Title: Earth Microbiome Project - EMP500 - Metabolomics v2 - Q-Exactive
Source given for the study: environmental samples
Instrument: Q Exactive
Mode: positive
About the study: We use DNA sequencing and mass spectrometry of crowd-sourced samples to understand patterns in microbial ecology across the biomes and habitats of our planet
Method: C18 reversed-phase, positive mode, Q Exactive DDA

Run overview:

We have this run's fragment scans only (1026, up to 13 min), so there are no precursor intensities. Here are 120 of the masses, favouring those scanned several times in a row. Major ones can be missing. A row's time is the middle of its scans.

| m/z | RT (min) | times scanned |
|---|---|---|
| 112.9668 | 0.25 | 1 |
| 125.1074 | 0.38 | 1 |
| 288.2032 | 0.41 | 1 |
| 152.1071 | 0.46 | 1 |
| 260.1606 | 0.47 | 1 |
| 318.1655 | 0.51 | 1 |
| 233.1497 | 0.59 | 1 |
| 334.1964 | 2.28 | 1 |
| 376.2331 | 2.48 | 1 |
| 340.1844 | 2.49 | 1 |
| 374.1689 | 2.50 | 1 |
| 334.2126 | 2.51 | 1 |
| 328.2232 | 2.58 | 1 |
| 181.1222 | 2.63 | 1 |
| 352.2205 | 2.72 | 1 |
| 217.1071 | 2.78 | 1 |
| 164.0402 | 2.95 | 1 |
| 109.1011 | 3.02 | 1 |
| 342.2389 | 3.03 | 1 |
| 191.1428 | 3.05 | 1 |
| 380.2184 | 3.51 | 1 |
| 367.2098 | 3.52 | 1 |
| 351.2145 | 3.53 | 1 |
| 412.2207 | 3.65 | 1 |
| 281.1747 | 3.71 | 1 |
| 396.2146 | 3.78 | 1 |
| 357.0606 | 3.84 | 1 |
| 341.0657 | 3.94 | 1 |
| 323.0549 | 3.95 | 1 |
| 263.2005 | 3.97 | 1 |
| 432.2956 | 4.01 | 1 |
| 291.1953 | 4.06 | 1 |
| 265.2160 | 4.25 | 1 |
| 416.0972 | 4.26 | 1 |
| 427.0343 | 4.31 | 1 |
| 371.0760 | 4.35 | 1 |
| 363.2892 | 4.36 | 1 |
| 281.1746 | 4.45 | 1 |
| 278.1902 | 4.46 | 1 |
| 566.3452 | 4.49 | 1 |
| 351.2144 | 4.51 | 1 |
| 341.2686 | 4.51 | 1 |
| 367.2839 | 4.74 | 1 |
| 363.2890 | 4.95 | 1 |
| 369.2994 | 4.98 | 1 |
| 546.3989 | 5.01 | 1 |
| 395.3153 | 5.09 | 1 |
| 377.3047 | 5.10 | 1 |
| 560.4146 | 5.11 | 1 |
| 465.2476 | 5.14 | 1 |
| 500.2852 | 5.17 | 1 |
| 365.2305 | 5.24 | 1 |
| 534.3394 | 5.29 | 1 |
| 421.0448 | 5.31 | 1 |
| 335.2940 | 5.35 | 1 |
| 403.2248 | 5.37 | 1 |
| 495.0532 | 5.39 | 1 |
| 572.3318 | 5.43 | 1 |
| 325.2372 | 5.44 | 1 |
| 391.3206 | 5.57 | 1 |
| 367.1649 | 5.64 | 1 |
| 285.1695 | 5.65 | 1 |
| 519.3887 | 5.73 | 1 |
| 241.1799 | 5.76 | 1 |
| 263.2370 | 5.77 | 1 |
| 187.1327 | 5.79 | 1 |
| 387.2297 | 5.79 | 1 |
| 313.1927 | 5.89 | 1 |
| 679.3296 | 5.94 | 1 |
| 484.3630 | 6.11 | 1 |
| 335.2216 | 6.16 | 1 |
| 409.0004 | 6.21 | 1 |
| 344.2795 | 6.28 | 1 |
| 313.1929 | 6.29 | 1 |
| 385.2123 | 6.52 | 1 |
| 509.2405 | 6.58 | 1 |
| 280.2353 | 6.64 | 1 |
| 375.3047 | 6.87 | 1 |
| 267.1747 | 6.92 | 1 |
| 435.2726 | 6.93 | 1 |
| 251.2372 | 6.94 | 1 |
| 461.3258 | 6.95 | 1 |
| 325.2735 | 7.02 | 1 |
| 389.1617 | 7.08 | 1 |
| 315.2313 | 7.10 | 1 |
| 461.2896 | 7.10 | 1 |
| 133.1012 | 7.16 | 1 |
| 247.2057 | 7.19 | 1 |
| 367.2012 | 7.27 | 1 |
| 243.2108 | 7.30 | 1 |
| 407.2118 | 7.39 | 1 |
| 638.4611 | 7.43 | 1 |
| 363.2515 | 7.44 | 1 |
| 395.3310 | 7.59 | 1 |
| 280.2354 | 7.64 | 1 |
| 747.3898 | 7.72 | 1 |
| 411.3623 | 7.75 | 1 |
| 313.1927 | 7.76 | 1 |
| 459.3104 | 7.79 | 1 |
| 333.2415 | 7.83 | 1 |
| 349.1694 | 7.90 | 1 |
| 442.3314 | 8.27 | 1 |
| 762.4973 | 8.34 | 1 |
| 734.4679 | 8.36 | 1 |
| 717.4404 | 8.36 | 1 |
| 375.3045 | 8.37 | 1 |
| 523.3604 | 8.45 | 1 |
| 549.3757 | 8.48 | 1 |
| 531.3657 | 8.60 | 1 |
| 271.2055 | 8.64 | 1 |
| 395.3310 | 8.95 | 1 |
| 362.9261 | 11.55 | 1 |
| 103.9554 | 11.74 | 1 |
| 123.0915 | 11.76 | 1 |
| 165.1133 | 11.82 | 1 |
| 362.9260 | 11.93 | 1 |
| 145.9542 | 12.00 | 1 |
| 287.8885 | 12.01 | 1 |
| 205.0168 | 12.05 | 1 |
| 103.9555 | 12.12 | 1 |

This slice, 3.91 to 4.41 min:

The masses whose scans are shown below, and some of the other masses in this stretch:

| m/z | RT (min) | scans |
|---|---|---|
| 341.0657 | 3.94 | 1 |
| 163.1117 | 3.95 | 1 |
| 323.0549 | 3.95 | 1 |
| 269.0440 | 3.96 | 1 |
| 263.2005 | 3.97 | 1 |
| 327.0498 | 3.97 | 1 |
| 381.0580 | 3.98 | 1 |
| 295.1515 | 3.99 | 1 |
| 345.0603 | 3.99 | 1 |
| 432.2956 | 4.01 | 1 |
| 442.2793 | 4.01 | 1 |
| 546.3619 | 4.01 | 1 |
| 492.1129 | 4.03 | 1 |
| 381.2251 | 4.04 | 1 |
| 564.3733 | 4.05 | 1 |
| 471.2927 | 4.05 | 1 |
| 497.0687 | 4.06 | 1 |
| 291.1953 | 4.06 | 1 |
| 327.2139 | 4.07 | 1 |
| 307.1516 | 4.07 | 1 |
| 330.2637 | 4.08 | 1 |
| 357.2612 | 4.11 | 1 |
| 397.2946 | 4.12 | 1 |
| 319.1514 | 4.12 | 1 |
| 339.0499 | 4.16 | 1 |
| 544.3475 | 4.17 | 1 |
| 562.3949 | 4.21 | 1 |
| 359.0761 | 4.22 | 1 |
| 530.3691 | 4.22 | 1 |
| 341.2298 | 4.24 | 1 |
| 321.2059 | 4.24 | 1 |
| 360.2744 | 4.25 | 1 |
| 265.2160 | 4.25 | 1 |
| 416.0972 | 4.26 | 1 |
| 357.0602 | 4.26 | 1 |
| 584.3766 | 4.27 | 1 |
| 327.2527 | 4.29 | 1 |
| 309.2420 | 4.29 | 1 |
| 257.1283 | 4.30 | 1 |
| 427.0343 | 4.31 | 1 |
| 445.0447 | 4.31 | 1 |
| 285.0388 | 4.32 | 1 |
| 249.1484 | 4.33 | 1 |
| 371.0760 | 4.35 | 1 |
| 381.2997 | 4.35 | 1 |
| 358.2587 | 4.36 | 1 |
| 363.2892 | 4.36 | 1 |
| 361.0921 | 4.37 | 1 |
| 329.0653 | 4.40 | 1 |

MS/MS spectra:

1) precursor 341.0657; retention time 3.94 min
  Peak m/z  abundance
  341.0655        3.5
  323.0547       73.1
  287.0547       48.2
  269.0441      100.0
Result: Ion formula C18H13O7+; adduct and structure open. Confidence 1.00.
Peak formulas, by exact mass: 269.0441 C15H9O5+ (C3H4O2 lost); 287.0547 C15H11O6+ (C3H2O lost); 323.0547 C18H11O6+ (H2O lost); 341.0655 precursor

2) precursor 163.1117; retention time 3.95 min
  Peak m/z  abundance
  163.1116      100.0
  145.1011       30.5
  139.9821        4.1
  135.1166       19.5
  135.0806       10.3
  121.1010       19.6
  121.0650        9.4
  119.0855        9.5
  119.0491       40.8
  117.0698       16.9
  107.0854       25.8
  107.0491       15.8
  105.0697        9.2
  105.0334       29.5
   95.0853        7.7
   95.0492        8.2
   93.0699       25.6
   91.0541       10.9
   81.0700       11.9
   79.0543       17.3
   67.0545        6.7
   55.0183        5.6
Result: Ion formula C11H15O+; adduct and structure open. Confidence 1.00.
Peak formulas, by exact mass: 55.0183 C3H3O+; 67.0545 C5H7+ (C6H8O lost); 79.0543 C6H7+ (C5H8O lost); 81.0700 C6H9+ (C5H6O lost); 91.0541 C7H7+ (C4H8O lost); 93.0699 C7H9+ (C4H6O lost); 95.0492 C6H7O+ (C5H8 lost); 95.0853 C7H11+ (C4H4O lost); 105.0334 C7H5O+ (C4H10 lost); 105.0697 C8H9+ (C3H6O lost); 107.0491 C7H7O+ (C4H8 lost); 107.0854 C8H11+ (C3H4O lost); 117.0698 C9H9+ (C2H6O lost); 119.0491 C8H7O+ (C3H8 lost); 119.0855 C9H11+ (C2H4O lost); 121.0650 C8H9O+ (C3H6 lost); 135.0806 C9H11O+ (C2H4 lost); 145.1011 C11H13+ (H2O lost); 163.1116 precursor

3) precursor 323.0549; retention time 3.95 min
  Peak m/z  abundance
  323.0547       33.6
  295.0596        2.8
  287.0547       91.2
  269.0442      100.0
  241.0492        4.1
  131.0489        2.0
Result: Ion formula C18H11O6+; adduct and structure open. Confidence 0.98.
Peak formulas, by exact mass: 241.0492 C14H9O4+ (C4H2O2 lost); 269.0442 C15H9O5+ (C3H2O lost); 323.0547 precursor

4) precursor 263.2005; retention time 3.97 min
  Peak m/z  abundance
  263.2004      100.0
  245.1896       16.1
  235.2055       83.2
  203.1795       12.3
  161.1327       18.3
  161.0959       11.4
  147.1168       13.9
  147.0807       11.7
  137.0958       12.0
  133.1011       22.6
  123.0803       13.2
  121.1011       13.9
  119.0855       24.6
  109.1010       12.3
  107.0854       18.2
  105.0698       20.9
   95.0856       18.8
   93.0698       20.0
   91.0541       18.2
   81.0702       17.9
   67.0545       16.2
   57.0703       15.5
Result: Ion formula C17H27O2+; adduct and structure open. Confidence 1.00.
Peak formulas, by exact mass: 57.0703 C4H9+; 67.0545 C5H7+; 81.0702 C6H9+; 91.0541 C7H7+; 93.0698 C7H9+; 95.0856 C7H11+; 105.0698 C8H9+; 107.0854 C8H11+; 109.1010 C8H13+; 119.0855 C9H11+; 123.0803 C8H11O+; 137.0958 C9H13O+; 147.0807 C10H11O+; 161.0959 C11H13O+; 161.1327 C12H17+; 203.1795 C15H23+ (C2H4O2 lost); 235.2055 C16H27O+ (CO lost); 245.1896 C17H25O+ (H2O lost); 263.2004 precursor

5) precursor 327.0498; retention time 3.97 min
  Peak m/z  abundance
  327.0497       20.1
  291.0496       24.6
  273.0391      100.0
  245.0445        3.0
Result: Ion formula C17H11O7+; adduct and structure open. This ion alone may not settle the call. Confidence 0.97.
Peak formulas, by exact mass: 273.0391 C14H9O6+ (C3H2O lost); 327.0497 precursor

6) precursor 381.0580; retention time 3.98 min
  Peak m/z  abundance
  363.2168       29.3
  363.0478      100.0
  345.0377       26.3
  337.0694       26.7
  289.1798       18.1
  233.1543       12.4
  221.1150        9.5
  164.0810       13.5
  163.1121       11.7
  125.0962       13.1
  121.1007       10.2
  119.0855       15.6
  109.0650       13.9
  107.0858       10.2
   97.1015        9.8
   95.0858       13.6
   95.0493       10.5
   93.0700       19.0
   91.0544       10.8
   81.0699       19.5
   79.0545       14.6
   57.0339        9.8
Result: C18H14NaO8+; most likely C18H14O8 as [M+Na]+. No structure assigned. Confidence 0.91.
Peak formulas, by exact mass: 57.0339 C3H5O+; 79.0545 C6H7+; 81.0699 C6H9+; 91.0544 C7H7+; 93.0700 C7H9+; 95.0493 C6H7O+; 109.0650 C7H9O+; 363.0478 C18H12NaO7+ (H2O lost)

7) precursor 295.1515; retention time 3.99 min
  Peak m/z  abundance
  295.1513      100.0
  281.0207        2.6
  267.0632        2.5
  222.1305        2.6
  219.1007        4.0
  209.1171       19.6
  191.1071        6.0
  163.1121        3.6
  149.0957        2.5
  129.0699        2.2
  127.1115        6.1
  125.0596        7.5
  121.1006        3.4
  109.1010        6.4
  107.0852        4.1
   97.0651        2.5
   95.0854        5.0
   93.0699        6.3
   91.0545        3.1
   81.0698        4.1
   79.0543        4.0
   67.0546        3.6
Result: Ion formula C14H24NaO5+; adduct and structure open. This ion alone may not settle the call. Confidence 0.91.
Peak formulas, by exact mass: 67.0546 C5H7+; 79.0543 C6H7+; 81.0698 C6H9+; 91.0545 C7H7+; 93.0699 C7H9+; 95.0854 C7H11+; 97.0651 C6H9O+; 107.0852 C8H11+; 109.1010 C8H13+; 125.0596 C7H9O2+; 127.1115 C8H15O+; 129.0699 C10H9+; 149.0957 C10H13O+; 163.1121 C11H15O+; 191.1071 C12H15O2+; 209.1171 C12H17O3+; 295.1513 precursor

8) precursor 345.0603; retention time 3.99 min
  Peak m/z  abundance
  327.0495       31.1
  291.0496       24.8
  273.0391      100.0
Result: Ion formula C17H13O8+; adduct and structure open. Confidence 0.99.
Peak formulas, by exact mass: 273.0391 C14H9O6+ (C3H4O2 lost); 291.0496 C14H11O7+ (C3H2O lost); 327.0495 C17H11O7+ (H2O lost)

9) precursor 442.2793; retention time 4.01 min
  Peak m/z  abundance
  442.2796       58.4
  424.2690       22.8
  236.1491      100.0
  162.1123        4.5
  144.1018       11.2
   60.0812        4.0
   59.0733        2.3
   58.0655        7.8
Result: Ion formula probably C23H40NO7+. Confidence 0.55.
Peak formulas, by exact mass: 58.0655 C3H8N+; 144.1018 C7H14NO2+; 162.1123 C7H16NO3+; 236.1491 C10H22NO5+; 424.2690 C23H38NO6+ (H2O lost); 442.2796 precursor

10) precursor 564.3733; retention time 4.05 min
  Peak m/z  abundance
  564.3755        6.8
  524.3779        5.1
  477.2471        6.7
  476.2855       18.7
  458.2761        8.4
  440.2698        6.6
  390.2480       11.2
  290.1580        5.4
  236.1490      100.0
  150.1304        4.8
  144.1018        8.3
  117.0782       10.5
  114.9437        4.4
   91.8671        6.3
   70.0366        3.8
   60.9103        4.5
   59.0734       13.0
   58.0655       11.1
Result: Low-mass fragments fit 144.1018 C7H14NO2+, 58.0655 C3H8N+. Tentative formulas, best first: C28H54NO10+, score 0.29.

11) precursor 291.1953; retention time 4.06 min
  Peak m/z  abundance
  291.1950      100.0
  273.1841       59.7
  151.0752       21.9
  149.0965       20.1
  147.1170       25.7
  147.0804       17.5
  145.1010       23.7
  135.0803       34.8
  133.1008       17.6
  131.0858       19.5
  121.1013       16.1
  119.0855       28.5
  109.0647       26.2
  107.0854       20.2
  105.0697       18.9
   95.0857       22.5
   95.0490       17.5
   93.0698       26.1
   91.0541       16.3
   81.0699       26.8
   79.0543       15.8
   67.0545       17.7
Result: Ion formula C18H27O3+; adduct and structure open. Confidence 1.00.
Peak formulas, by exact mass: 67.0545 C5H7+; 79.0543 C6H7+; 81.0699 C6H9+; 91.0541 C7H7+; 93.0698 C7H9+; 95.0490 C6H7O+; 95.0857 C7H11+; 105.0697 C8H9+; 107.0854 C8H11+; 109.0647 C7H9O+; 119.0855 C9H11+; 131.0858 C10H11+; 135.0803 C9H11O+; 145.1010 C11H13+; 147.0804 C10H11O+; 149.0965 C10H13O+; 151.0752 C9H11O2+; 273.1841 C18H25O2+ (H2O lost); 291.1950 precursor

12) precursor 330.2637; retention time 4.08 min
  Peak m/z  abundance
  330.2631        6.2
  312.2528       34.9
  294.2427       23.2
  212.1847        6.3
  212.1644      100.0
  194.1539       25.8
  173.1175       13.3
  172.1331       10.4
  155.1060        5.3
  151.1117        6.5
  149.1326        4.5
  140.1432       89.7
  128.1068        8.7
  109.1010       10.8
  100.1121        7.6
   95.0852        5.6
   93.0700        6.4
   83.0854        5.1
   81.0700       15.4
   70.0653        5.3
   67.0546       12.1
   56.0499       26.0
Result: C18H36NO4+; most likely C18H35NO4 as [M+H]+. No structure assigned. Confidence 0.83.
Peak formulas, by exact mass: 56.0499 C3H6N+; 67.0546 C5H7+; 70.0653 C4H8N+; 81.0700 C6H9+; 83.0854 C6H11+; 93.0700 C7H9+; 95.0852 C7H11+; 100.1121 C6H14N+; 109.1010 C8H13+; 128.1068 C7H14NO+; 140.1432 C9H18N+; 149.1326 C11H17+; 151.1117 C10H15O+; 155.1060 C9H15O2+; 172.1331 C9H18NO2+; 173.1175 C9H17O3+; 212.1644 C12H22NO2+; 294.2427 C18H32NO2+ (2 H2O lost); 312.2528 C18H34NO3+ (H2O lost); 330.2631 precursor

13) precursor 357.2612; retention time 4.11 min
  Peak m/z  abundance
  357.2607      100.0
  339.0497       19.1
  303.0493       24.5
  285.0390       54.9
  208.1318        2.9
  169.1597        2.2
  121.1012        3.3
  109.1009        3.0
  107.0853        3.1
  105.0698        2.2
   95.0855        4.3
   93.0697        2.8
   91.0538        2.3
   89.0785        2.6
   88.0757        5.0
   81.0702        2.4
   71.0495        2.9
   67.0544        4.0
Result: Low-mass fragments fit 109.1009 C8H13+, 107.0853 C8H11+, 95.0855 C7H11+, 93.0697 C7H9+, 88.0757 C4H10NO+, 71.0495 C4H7O+, 67.0544 C5H7+.

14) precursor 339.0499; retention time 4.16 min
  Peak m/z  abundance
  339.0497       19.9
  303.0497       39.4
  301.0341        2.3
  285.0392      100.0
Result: Ion formula probably C18H11O7+. Confidence 0.89.
Peak formulas, by exact mass: 285.0392 C15H9O6+ (C3H2O lost); 339.0497 precursor

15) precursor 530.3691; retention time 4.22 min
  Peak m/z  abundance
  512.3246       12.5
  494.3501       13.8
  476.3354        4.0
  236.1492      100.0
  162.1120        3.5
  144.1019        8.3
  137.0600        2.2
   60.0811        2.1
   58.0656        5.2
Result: Tentatively the lipid LDGTS 18:2;O2 (C28H51NO8, [M+H]+). Confidence 0.59.
Peak formulas, by exact mass: 58.0656 C3H8N+; 144.1019 C7H14NO2+; 236.1492 C10H22NO5+; 476.3354 C28H46NO5+ (3 H2O lost)

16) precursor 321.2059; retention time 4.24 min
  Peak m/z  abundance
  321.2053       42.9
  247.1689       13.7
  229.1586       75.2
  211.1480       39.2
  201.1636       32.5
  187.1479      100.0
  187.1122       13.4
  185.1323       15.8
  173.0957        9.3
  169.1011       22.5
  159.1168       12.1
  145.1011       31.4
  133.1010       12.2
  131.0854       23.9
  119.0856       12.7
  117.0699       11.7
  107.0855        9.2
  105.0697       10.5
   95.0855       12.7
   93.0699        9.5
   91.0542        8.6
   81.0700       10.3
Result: C19H29O4+; most likely C19H28O4 as [M+H]+. No structure assigned. Confidence 0.79.
Peak formulas, by exact mass: 81.0700 C6H9+; 91.0542 C7H7+; 93.0699 C7H9+; 95.0855 C7H11+; 105.0697 C8H9+; 107.0855 C8H11+; 117.0699 C9H9+; 119.0856 C9H11+; 131.0854 C10H11+; 145.1011 C11H13+; 159.1168 C12H15+; 169.1011 C13H13+; 173.0957 C12H13O+; 185.1323 C14H17+; 187.1122 C13H15O+; 187.1479 C14H19+; 201.1636 C15H21+; 211.1480 C16H19+; 229.1586 C16H21O+ (C3H8O3 lost); 247.1689 C16H23O2+ (C3H6O2 lost); 321.2053 precursor

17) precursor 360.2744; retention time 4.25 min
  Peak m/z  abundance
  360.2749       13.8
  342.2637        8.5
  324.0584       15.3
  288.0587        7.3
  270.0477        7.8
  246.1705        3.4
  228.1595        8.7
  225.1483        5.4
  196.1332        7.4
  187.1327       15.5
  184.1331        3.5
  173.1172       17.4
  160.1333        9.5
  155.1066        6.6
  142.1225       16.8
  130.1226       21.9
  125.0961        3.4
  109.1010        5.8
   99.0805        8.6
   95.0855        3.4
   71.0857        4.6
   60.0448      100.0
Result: C19H38NO5+; most likely C19H37NO5 as [M+H]+. No structure assigned. Confidence 0.83.
Peak formulas, by exact mass: 60.0448 C2H6NO+; 71.0857 C5H11+; 99.0805 C6H11O+; 109.1010 C8H13+; 130.1226 C7H16NO+; 142.1225 C8H16NO+; 155.1066 C9H15O2+; 160.1333 C8H18NO2+; 173.1172 C9H17O3+; 187.1327 C10H19O3+; 196.1332 C11H18NO2+; 228.1595 C12H22NO3+; 342.2637 C19H36NO4+ (H2O lost); 360.2749 precursor

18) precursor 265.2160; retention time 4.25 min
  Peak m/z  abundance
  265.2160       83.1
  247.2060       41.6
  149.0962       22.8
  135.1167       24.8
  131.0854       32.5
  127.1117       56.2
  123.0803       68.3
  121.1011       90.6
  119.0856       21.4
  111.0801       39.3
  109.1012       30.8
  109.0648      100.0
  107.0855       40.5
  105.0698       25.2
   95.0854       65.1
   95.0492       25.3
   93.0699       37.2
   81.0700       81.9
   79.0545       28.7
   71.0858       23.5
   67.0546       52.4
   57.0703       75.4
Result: Ion formula C17H29O2+; adduct and structure open. Confidence 1.00.
Peak formulas, by exact mass: 57.0703 C4H9+; 67.0546 C5H7+; 71.0858 C5H11+; 79.0545 C6H7+; 81.0700 C6H9+; 93.0699 C7H9+; 95.0492 C6H7O+; 95.0854 C7H11+; 105.0698 C8H9+; 107.0855 C8H11+; 109.0648 C7H9O+; 109.1012 C8H13+; 111.0801 C7H11O+; 119.0856 C9H11+; 123.0803 C8H11O+; 127.1117 C8H15O+; 131.0854 C10H11+; 149.0962 C10H13O+; 247.2060 C17H27O+ (H2O lost); 265.2160 precursor

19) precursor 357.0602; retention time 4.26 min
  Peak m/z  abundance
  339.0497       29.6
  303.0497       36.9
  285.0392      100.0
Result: Ion formula C18H13O8+; adduct and structure open. Confidence 1.00.
Peak formulas, by exact mass: 285.0392 C15H9O6+ (C3H4O2 lost); 303.0497 C15H11O7+ (C3H2O lost); 339.0497 C18H11O7+ (H2O lost)

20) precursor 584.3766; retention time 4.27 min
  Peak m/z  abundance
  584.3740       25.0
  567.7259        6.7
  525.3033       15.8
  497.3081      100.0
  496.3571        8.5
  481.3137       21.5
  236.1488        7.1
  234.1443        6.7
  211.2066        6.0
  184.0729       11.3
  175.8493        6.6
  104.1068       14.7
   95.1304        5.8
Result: Precursor loses C3H9N to 525.3033. Low-mass fragments fit 104.1068 C5H14NO+.

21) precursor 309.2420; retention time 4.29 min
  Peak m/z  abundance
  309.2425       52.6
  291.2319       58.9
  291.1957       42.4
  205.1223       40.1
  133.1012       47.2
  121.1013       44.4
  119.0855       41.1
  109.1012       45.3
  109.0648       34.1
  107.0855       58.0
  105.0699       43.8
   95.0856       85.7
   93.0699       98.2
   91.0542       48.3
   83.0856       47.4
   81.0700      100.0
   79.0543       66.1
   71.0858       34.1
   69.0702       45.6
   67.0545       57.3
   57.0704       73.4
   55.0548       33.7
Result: Ion formula C19H33O3+; adduct and structure open. Confidence 1.00.
Peak formulas, by exact mass: 55.0548 C4H7+; 57.0704 C4H9+; 67.0545 C5H7+; 69.0702 C5H9+; 71.0858 C5H11+; 79.0543 C6H7+; 81.0700 C6H9+; 83.0856 C6H11+; 91.0542 C7H7+; 93.0699 C7H9+; 95.0856 C7H11+; 105.0699 C8H9+; 107.0855 C8H11+; 109.0648 C7H9O+; 109.1012 C8H13+; 119.0855 C9H11+; 291.2319 C19H31O2+ (H2O lost); 309.2425 precursor

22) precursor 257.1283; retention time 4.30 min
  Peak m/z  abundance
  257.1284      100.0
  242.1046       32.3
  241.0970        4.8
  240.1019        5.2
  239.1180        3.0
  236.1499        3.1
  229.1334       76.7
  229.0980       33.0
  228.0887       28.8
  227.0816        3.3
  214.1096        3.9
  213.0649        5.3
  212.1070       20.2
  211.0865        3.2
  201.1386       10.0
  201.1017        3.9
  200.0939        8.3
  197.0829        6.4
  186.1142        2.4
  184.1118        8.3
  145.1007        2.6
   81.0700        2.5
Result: Ion formula C15H17N2O2+; adduct and structure open. Confidence 1.00.
Peak formulas, by exact mass: 184.1118 C13H14N+ (C2H3NO2 lost); 200.0939 C12H12N2O+•; 201.1017 C12H13N2O+ (C3H4O lost); 201.1386 C13H17N2+ (C2O2 lost); 211.0865 C13H11N2O+ (C2H6O lost); 212.1070 C14H14NO+ (CH3NO lost); 213.0649 C12H9N2O2+ (C3H8 lost); 227.0816 C13H11N2O2+ (C2H6 lost); 228.0887 C13H12N2O2+•; 229.0980 C13H13N2O2+ (C2H4 lost); 229.1334 C14H17N2O+ (CO lost); 240.1019 C15H14NO2+ (NH3 lost); 241.0970 C14H13N2O2+ (CH4 lost); 242.1046 C14H14N2O2+•; 257.1284 precursor

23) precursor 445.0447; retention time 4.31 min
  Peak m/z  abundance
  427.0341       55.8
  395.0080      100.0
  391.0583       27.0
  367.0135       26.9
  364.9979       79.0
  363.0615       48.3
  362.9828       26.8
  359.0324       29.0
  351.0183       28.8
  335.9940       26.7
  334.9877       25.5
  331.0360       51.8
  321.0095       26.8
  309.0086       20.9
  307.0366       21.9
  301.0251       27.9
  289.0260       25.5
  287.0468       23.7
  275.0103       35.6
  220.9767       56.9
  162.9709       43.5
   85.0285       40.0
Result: Ion formula probably C19H19Cl2O8+. This ion alone may not settle the call. Confidence 0.88.
Peak formulas, by exact mass: 85.0285 C4H5O2+; 162.9709 C6H5Cl2O+; 220.9767 C8H7Cl2O3+; 275.0103 C14H8ClO4+; 287.0468 C16H12ClO3+; 289.0260 C15H10ClO4+; 301.0251 C16H10ClO4+; 307.0366 C15H12ClO5+; 309.0086 C15H11Cl2O3+; 331.0360 C17H12ClO5+; 334.9877 C16H9Cl2O4+; 335.9940 C16H10Cl2O4+•; 351.0183 C17H13Cl2O4+ (C2H6O4 lost); 359.0324 C18H12ClO6+; 362.9828 C17H9Cl2O5+; 364.9979 C17H11Cl2O5+; 367.0135 C17H13Cl2O5+ (C2H6O3 lost); 391.0583 C19H16ClO7+; 395.0080 C18H13Cl2O6+; 427.0341 C19H17Cl2O7+ (H2O lost)

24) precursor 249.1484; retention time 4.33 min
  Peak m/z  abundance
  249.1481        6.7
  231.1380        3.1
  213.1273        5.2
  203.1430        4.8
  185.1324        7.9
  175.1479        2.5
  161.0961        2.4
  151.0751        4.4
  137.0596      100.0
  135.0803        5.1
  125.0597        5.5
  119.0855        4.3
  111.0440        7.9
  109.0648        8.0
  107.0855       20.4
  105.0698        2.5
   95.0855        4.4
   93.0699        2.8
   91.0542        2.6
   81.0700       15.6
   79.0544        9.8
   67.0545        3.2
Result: C15H21O3+; most likely C15H20O3 as [M+H]+. No structure assigned. Confidence 0.79.
Peak formulas, by exact mass: 79.0544 C6H7+; 81.0700 C6H9+; 95.0855 C7H11+; 107.0855 C8H11+; 109.0648 C7H9O+; 111.0440 C6H7O2+; 119.0855 C9H11+; 125.0597 C7H9O2+; 135.0803 C9H11O+; 137.0596 C8H9O2+; 151.0751 C9H11O2+ (C6H10O lost); 185.1324 C14H17+ (CH2O2 + H2O lost); 203.1430 C14H19O+ (CH2O2 lost); 213.1273 C15H17O+ (2 H2O lost); 249.1481 precursor

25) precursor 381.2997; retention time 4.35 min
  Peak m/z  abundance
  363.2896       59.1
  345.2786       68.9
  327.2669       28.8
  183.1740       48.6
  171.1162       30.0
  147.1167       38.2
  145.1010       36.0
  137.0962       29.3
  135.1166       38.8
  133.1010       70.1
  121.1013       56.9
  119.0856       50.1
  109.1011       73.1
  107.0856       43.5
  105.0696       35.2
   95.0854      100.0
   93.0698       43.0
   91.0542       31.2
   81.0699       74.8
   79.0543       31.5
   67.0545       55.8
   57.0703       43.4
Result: C23H41O4+; most likely C23H40O4 as [M+H]+. No structure assigned. Confidence 0.75.
Peak formulas, by exact mass: 57.0703 C4H9+; 67.0545 C5H7+; 79.0543 C6H7+; 81.0699 C6H9+; 91.0542 C7H7+; 93.0698 C7H9+; 95.0854 C7H11+; 105.0696 C8H9+; 107.0856 C8H11+; 109.1011 C8H13+; 119.0856 C9H11+; 137.0962 C9H13O+; 145.1010 C11H13+; 171.1162 C13H15+; 183.1740 C12H23O+; 345.2786 C23H37O2+ (2 H2O lost); 363.2896 C23H39O3+ (H2O lost)

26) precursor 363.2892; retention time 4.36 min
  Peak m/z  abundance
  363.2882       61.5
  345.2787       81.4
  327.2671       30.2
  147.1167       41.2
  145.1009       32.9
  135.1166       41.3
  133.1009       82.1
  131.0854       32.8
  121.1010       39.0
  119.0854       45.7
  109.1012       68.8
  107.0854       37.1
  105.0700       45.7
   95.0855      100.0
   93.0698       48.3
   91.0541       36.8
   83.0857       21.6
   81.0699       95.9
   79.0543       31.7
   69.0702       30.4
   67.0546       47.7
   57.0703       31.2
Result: Appears at about the same time as scan 25, and the two masses fit one molecule, C23H40O4, as [M+H]+ there and [M+H-H2O]+ here. So this ion is probably C23H39O3+.
Peak formulas, by exact mass: 57.0703 C4H9+; 67.0546 C5H7+; 69.0702 C5H9+; 79.0543 C6H7+; 81.0699 C6H9+; 83.0857 C6H11+; 91.0541 C7H7+; 93.0698 C7H9+; 95.0855 C7H11+; 105.0700 C8H9+; 107.0854 C8H11+; 109.1012 C8H13+; 119.0854 C9H11+; 131.0854 C10H11+; 145.1009 C11H13+; 327.2671 C23H35O+ (2 H2O lost); 345.2787 C23H37O2+ (H2O lost); 363.2882 precursor

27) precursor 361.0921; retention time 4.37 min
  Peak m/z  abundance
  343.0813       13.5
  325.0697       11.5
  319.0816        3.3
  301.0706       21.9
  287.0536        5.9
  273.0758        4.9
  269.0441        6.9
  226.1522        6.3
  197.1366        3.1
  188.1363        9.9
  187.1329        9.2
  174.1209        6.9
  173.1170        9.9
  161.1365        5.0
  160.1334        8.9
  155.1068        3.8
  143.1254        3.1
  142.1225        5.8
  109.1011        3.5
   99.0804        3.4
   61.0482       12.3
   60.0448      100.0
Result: Ion formula C18H17O8+; adduct and structure open. This scan alone may not settle the call. Some main peaks are unassigned, so the spectrum may be mixed.

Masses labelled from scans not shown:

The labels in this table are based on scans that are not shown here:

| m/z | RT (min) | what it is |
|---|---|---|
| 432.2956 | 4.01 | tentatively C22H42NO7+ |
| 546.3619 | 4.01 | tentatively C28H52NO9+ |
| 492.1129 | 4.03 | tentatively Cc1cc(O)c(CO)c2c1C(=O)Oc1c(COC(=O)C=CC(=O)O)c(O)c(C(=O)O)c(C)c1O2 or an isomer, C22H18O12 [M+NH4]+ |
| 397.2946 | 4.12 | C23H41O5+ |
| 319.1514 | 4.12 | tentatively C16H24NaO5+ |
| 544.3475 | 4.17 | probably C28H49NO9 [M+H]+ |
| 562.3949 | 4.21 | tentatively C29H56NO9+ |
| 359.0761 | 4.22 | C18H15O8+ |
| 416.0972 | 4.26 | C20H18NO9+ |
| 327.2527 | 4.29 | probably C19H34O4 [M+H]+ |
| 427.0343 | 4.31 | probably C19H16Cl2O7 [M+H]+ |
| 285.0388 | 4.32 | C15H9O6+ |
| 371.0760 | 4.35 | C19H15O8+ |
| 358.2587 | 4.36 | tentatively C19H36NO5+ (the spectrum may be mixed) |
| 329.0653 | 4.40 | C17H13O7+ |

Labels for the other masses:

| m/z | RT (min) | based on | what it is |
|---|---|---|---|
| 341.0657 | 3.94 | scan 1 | C18H13O7+ |
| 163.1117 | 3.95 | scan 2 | C11H15O+ |
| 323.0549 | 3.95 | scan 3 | C18H11O6+ |
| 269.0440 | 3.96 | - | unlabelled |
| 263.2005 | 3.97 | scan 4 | C17H27O2+ |
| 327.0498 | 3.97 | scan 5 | probably C17H11O7+ |
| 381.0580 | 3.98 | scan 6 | probably C18H14O8 [M+Na]+ |
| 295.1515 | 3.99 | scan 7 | probably C14H24NaO5+ |
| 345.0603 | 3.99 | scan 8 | C17H13O8+ |
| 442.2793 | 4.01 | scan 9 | tentatively C23H40NO7+ |
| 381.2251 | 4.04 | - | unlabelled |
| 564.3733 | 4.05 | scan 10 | unlabelled |
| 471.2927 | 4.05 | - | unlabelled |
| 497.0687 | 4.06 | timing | probably [M+Na]+ of the molecule that gives 492.1129 (C22H18O12) |
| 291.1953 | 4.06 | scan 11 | C18H27O3+ |
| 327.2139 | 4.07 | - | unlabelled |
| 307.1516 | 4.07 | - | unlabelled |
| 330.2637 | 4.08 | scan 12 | probably C18H35NO4 [M+H]+ |
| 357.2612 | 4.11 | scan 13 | unlabelled |
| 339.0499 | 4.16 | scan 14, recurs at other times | tentatively C18H11O7+ (perhaps background, or a peak's tail) |
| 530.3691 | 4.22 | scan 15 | tentatively LDGTS 18:2;O2, C28H51NO8 [M+H]+ |
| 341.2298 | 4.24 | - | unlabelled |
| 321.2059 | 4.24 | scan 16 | probably C19H28O4 [M+H]+ |
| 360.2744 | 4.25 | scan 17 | probably C19H37NO5 [M+H]+ |
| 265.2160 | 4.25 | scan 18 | C17H29O2+ |
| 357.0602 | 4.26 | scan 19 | C18H13O8+ |
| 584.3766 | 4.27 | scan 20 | unlabelled |
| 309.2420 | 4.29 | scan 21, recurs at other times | C19H33O3+ (perhaps background, or a peak's tail) |
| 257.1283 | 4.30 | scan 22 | C15H17N2O2+ |
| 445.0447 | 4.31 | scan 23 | tentatively C19H19Cl2O8+ |
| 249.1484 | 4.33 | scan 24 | probably C15H20O3 [M+H]+ |
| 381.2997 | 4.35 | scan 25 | probably C23H40O4 [M+H]+ |
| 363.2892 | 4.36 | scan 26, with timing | probably [M+H-H2O]+ of the molecule that gives 381.2997 (C23H40O4) |
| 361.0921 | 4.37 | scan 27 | probably C18H17O8+ (the spectrum may be mixed) |

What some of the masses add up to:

- At 4.03 min, 2 masses probably come from one molecule, tentatively Cc1cc(O)c(CO)c2c1C(=O)Oc1c(COC(=O)C=CC(=O)O)c(O)c(C(=O)O)c(C)c1O2 or an isomer (C22H18O12): 492.1129 [M+NH4]+ and 497.0687 [M+Na]+.
- At 4.35 min, 2 masses probably come from one molecule, C23H40O4: 381.2997 [M+H]+ and 363.2892 [M+H-H2O]+.